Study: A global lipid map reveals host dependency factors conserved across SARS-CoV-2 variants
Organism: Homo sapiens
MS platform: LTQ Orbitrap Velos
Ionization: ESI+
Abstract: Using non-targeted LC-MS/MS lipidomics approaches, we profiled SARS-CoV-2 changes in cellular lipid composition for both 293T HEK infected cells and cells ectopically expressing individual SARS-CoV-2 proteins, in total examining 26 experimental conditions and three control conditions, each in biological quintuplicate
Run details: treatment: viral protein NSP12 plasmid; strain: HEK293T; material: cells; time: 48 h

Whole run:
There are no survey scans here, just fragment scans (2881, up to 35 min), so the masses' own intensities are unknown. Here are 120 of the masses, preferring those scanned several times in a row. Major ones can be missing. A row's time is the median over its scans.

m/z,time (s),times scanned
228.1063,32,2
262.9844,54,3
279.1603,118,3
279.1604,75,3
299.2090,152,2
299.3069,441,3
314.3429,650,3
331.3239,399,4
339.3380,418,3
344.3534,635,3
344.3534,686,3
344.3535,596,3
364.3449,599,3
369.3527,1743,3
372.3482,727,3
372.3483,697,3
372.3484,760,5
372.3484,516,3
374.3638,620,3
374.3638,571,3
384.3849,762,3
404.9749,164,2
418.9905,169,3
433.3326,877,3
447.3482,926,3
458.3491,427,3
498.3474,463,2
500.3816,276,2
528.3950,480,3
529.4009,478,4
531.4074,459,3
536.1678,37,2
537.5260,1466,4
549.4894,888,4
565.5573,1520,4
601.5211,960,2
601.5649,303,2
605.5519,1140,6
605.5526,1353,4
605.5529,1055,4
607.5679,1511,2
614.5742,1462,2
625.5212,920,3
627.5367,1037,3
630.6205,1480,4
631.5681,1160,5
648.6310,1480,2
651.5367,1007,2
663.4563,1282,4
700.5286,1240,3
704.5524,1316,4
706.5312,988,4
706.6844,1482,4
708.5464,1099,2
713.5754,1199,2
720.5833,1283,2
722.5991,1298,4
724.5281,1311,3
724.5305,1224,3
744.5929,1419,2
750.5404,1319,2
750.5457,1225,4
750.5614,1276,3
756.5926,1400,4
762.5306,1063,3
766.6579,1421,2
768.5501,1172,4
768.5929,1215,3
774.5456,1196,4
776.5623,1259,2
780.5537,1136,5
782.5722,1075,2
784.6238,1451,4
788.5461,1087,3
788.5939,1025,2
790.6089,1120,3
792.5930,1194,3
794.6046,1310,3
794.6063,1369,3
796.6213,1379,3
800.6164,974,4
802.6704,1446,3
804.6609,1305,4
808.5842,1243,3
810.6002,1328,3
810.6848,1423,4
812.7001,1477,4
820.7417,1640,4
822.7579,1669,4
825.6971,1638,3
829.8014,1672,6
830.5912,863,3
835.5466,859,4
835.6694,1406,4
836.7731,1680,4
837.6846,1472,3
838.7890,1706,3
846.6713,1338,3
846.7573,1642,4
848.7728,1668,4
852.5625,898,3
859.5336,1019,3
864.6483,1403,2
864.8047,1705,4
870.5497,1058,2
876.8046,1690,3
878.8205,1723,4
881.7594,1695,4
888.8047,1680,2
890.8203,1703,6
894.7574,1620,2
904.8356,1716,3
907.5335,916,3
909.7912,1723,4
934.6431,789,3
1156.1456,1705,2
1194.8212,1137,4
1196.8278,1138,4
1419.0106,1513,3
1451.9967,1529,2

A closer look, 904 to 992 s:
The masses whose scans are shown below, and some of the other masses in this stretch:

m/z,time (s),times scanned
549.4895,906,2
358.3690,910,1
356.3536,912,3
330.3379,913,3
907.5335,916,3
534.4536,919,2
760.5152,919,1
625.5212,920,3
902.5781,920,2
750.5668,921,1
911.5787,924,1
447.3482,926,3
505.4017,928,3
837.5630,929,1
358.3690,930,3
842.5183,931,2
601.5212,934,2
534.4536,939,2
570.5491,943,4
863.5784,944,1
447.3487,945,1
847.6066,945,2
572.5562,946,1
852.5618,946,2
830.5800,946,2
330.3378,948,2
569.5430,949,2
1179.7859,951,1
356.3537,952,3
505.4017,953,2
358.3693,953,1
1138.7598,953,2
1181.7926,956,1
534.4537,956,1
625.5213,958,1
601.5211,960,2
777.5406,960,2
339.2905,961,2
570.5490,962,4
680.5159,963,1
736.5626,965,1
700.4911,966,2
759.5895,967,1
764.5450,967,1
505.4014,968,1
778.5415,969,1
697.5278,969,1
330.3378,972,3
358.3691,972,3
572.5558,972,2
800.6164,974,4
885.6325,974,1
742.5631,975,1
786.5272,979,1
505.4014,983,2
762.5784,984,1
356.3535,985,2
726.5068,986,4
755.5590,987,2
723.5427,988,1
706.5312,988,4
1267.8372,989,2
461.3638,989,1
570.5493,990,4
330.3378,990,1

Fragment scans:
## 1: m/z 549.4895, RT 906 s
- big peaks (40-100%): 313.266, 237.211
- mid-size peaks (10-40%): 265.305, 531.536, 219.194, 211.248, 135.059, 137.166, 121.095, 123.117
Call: Tentative composition C35H65O4+. A better scan would help confirm this. Some main peaks are unassigned, so the spectrum may be mixed.

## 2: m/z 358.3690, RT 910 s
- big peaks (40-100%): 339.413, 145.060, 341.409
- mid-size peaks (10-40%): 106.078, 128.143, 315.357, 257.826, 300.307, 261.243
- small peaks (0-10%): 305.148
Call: Tentative composition C22H48NO2+.

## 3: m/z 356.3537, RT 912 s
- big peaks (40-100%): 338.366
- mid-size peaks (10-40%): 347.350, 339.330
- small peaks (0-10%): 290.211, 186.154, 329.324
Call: Composition C22H46NO2+; not identified further. Some main peaks are unassigned, so the spectrum may be mixed.

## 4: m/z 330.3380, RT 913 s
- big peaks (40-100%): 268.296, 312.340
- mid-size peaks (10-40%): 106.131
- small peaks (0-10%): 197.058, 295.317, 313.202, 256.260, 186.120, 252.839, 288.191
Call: Tentative composition C20H44NO2+. Some main peaks are unassigned, so the spectrum may be mixed.

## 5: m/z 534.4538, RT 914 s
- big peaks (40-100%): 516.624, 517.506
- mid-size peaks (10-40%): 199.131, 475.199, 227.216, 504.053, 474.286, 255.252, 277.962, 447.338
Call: Tentative composition C33H60NO4+. A better scan would help confirm this. Some main peaks are unassigned, so the spectrum may be mixed.

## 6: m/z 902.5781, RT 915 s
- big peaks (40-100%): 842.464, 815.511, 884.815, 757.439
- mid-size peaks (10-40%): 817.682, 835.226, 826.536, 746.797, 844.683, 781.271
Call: Tentative composition C47H85NO13P+. Some main peaks are unassigned, so the spectrum may be mixed.

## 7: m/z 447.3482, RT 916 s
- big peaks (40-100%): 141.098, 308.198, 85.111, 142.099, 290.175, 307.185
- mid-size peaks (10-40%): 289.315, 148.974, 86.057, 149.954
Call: Tentative composition C28H47O4+. Some main peaks are unassigned, so the spectrum may be mixed.

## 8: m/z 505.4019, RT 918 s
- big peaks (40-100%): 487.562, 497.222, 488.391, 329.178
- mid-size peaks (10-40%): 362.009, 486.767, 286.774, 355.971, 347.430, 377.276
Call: Tentative composition C30H53N2O4+. A better scan would help confirm this. Some main peaks are unassigned, so the spectrum may be mixed.

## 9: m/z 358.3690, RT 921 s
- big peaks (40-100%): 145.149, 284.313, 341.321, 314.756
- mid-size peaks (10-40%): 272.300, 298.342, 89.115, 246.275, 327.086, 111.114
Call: Tentative composition C22H48NO2+.

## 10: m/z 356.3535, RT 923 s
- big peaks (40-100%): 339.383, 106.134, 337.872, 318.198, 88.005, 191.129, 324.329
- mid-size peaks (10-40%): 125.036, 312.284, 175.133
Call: Composition C22H46NO2+; not identified further. Some main peaks are unassigned, so the spectrum may be mixed.

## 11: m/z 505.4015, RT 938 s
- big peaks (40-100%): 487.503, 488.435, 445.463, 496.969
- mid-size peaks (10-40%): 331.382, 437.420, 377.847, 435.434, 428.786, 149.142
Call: Tentative composition C30H53N2O4+. A better scan would help confirm this. Some main peaks are unassigned, so the spectrum may be mixed.

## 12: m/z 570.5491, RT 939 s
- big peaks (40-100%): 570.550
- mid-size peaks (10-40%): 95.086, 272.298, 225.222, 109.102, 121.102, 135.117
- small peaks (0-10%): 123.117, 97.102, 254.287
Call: Small ions: 135.117 C10H15+, 123.117 C9H15+, 121.102 C9H13+, 109.102 C8H13+, 97.102 C7H13+, 95.086 C7H11+.

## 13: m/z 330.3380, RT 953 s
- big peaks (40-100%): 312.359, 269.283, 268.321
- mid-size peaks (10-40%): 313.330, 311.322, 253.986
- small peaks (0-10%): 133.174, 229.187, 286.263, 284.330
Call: Tentative composition C20H44NO2+. Some main peaks are unassigned, so the spectrum may be mixed.

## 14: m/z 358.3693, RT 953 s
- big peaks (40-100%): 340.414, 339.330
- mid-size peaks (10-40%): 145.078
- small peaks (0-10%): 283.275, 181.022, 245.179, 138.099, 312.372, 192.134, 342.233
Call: Tentative composition C22H48NO2+. Some main peaks are unassigned, so the spectrum may be mixed.

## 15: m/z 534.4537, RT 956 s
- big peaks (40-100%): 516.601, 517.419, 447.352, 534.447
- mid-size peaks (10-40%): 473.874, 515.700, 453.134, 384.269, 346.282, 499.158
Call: Tentative composition C33H60NO4+. A better scan would help confirm this. Some main peaks are unassigned, so the spectrum may be mixed.

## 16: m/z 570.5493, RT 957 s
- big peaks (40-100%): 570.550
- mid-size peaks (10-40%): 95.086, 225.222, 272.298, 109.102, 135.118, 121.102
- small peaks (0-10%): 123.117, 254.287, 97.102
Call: Small ions: 135.118 C10H15+, 123.117 C9H15+, 121.102 C9H13+, 109.102 C8H13+, 97.102 C7H13+, 95.086 C7H11+.

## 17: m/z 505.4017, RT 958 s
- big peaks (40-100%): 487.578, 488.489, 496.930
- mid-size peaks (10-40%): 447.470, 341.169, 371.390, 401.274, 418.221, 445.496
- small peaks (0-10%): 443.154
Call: Tentative composition C30H53N2O4+. A better scan would help confirm this. Some main peaks are unassigned, so the spectrum may be mixed.

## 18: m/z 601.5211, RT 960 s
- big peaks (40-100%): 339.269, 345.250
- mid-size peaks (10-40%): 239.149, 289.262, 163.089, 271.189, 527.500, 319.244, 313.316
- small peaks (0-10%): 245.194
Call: Tentative composition C39H69O4+. A better scan would help confirm this. Some main peaks are unassigned, so the spectrum may be mixed.

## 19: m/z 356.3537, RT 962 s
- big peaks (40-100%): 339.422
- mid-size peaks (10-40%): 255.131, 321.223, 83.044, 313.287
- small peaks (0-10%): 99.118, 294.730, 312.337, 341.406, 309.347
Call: Tentative composition C22H46NO2+. Some main peaks are unassigned, so the spectrum may be mixed.

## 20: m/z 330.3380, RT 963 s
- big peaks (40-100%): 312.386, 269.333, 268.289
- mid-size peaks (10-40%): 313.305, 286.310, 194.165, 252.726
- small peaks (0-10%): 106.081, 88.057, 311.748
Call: Tentative composition C20H44NO2+. Some main peaks are unassigned, so the spectrum may be mixed.

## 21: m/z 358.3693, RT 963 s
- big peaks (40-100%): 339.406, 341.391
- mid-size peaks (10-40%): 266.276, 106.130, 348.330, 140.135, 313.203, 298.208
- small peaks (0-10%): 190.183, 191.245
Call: Tentative composition C22H48NO2+.

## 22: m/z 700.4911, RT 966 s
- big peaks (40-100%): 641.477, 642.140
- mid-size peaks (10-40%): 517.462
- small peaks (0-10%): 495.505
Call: Composition C36H72NNaO8P+; not identified further. Likely class: Glycerophospholipids.

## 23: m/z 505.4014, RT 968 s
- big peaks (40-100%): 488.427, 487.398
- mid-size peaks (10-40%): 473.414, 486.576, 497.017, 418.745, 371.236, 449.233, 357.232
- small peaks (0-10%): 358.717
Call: Tentative composition C30H53N2O4+. A better scan would help confirm this. Some main peaks are unassigned, so the spectrum may be mixed.

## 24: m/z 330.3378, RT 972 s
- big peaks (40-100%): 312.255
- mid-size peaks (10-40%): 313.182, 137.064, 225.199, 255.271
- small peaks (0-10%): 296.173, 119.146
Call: Tentative composition C20H44NO2+. Some main peaks are unassigned, so the spectrum may be mixed.

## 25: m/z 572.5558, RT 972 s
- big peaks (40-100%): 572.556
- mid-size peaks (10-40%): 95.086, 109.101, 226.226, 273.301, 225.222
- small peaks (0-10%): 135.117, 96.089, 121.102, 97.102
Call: Small ions: 135.117 C10H15+, 121.102 C9H13+, 109.101 C8H13+, 97.102 C7H13+, 95.086 C7H11+.

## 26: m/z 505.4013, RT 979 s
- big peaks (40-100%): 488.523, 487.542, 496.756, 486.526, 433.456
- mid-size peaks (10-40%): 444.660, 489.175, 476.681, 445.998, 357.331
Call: Tentative composition C30H53N2O4+. A better scan would help confirm this. Some main peaks are unassigned, so the spectrum may be mixed.

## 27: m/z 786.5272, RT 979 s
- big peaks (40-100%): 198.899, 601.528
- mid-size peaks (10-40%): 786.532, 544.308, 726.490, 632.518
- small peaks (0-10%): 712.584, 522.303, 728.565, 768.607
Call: Tentative composition C40H78NNaO10P+. This ion alone may not settle the call.

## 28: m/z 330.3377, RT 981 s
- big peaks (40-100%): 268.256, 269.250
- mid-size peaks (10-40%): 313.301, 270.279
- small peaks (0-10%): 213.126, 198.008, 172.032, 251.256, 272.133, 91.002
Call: Composition C20H44NO2+; not identified further. Some main peaks are unassigned, so the spectrum may be mixed.

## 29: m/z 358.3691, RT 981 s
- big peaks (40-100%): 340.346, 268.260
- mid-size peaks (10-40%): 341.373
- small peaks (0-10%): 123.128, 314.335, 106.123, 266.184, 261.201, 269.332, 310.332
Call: Tentative composition C22H48NO2+. Some main peaks are unassigned, so the spectrum may be mixed.

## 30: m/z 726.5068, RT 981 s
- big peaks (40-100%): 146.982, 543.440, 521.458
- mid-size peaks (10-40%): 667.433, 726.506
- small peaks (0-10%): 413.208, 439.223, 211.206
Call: C38H74NNaO8P+; most likely C38H74NO8P as [M+Na]+. No structure assigned. Likely class: Glycerophospholipids.
Assigned peaks:
146.982: C2H5NaO4P+
521.458: C33H61O4+
543.440: C33H60NaO4+ (C5H14NO4P lost)
667.433: C35H65NaO8P+ (C3H9N lost)
726.506: precursor

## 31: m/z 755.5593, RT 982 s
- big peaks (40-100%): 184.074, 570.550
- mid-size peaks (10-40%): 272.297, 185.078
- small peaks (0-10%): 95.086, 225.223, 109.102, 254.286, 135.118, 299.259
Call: Tentative formulas, best first: C45H75N2O7+ 0.30. Small ions: 95.086 C7H11+.

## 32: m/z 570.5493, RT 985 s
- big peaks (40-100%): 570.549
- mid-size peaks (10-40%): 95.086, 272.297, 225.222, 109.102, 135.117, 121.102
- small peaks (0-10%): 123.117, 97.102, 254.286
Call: Tentative composition C35H72NO4+. A better scan would help confirm this.
Assigned peaks:
95.086: C7H11+
97.102: C7H13+
109.102: C8H13+
121.102: C9H13+
123.117: C9H15+
135.117: C10H15+
225.222: C15H29O+
570.549: precursor

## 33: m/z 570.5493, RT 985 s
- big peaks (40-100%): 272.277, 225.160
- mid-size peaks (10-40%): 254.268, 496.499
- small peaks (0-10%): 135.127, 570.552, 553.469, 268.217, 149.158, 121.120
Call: Tentative composition C35H72NO4+. A better scan would help confirm this. Some main peaks are unassigned, so the spectrum may be mixed.

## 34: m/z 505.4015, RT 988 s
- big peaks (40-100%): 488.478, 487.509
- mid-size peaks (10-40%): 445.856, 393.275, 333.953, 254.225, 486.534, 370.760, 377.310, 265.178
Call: Tentative composition C30H53N2O4+. A better scan would help confirm this. Some main peaks are unassigned, so the spectrum may be mixed.

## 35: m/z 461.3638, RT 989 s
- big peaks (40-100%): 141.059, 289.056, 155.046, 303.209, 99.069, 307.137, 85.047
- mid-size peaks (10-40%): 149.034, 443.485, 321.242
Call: Composition C29H49O4+; not identified further. A better scan would help confirm this. Some main peaks are unassigned, so the spectrum may be mixed.

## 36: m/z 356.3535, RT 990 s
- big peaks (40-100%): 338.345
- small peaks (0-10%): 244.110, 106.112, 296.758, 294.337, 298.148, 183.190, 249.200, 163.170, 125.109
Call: Tentative composition C22H46NO2+.

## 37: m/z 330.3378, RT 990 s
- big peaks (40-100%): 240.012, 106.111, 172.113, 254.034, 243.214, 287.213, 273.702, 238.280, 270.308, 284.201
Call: Composition C20H44NO2+; not identified further. Some main peaks are unassigned, so the spectrum may be mixed.

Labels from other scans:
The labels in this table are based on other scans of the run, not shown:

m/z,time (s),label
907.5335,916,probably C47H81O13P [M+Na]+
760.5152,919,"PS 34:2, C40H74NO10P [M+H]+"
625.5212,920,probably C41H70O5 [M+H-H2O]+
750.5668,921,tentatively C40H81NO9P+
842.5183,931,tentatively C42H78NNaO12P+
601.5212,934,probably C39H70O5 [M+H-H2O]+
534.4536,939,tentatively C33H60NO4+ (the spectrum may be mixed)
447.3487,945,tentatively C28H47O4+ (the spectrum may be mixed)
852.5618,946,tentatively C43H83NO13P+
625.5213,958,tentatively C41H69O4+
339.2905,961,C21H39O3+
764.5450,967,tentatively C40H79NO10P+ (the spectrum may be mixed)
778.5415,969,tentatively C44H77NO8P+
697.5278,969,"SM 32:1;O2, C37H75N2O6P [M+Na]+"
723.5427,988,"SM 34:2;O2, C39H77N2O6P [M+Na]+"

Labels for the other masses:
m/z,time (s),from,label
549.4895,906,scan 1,tentatively C35H65O4+ (the spectrum may be mixed)
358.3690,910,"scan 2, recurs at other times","tentatively C22H48NO2+ (perhaps background, or a peak's tail)"
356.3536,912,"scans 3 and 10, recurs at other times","probably C22H46NO2+ (the spectrum may be mixed) (perhaps background, or a peak's tail)"
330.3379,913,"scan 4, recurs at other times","tentatively C20H44NO2+ (the spectrum may be mixed) (perhaps background, or a peak's tail)"
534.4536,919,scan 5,tentatively C33H60NO4+ (the spectrum may be mixed)
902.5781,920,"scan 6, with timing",probably [M+NH4]+ of the molecule that gives 907.5335 (C47H81O13P)
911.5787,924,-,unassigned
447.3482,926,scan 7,tentatively C28H47O4+ (the spectrum may be mixed)
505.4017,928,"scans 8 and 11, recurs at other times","tentatively C30H53N2O4+ (the spectrum may be mixed) (perhaps background, or a peak's tail)"
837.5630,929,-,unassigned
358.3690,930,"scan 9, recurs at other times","tentatively C22H48NO2+ (perhaps background, or a peak's tail)"
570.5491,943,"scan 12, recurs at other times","unassigned (perhaps background, or a peak's tail)"
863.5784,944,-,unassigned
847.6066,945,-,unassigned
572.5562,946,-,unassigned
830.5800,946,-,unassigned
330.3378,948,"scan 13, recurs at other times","tentatively C20H44NO2+ (the spectrum may be mixed) (perhaps background, or a peak's tail)"
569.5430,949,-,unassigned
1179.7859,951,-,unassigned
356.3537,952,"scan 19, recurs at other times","tentatively C22H46NO2+ (the spectrum may be mixed) (perhaps background, or a peak's tail)"
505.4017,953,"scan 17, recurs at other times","tentatively C30H53N2O4+ (the spectrum may be mixed) (perhaps background, or a peak's tail)"
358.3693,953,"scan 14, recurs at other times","tentatively C22H48NO2+ (the spectrum may be mixed) (perhaps background, or a peak's tail)"
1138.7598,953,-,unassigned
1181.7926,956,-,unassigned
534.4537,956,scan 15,tentatively C33H60NO4+ (the spectrum may be mixed)
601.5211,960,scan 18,tentatively C39H69O4+ (the spectrum may be mixed)
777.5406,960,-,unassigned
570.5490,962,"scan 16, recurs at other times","unassigned (perhaps background, or a peak's tail)"
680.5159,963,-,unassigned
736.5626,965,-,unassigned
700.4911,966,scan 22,C36H72NNaO8P+
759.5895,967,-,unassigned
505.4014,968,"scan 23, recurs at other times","tentatively C30H53N2O4+ (the spectrum may be mixed) (perhaps background, or a peak's tail)"
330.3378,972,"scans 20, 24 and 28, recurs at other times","tentatively C20H44NO2+ (the spectrum may be mixed) (perhaps background, or a peak's tail)"
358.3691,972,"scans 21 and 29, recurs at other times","tentatively C22H48NO2+ (perhaps background, or a peak's tail)"
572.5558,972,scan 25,unassigned
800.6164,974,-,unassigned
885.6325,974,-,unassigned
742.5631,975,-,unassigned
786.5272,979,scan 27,tentatively C40H78NNaO10P+
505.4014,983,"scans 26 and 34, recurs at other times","tentatively C30H53N2O4+ (the spectrum may be mixed) (perhaps background, or a peak's tail)"
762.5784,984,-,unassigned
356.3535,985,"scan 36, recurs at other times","tentatively C22H46NO2+ (perhaps background, or a peak's tail)"
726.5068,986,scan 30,probably C38H74NO8P [M+Na]+
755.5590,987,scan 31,unassigned
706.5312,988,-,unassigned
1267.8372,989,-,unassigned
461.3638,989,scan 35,probably C29H49O4+ (the spectrum may be mixed)
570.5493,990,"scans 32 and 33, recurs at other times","tentatively C35H72NO4+ (perhaps background, or a peak's tail)"
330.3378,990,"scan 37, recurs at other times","probably C20H44NO2+ (the spectrum may be mixed) (perhaps background, or a peak's tail)"

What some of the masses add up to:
- At 916 s, 2 masses probably come from one molecule, C47H81O13P: 907.5335 [M+Na]+ and 902.5781 [M+NH4]+.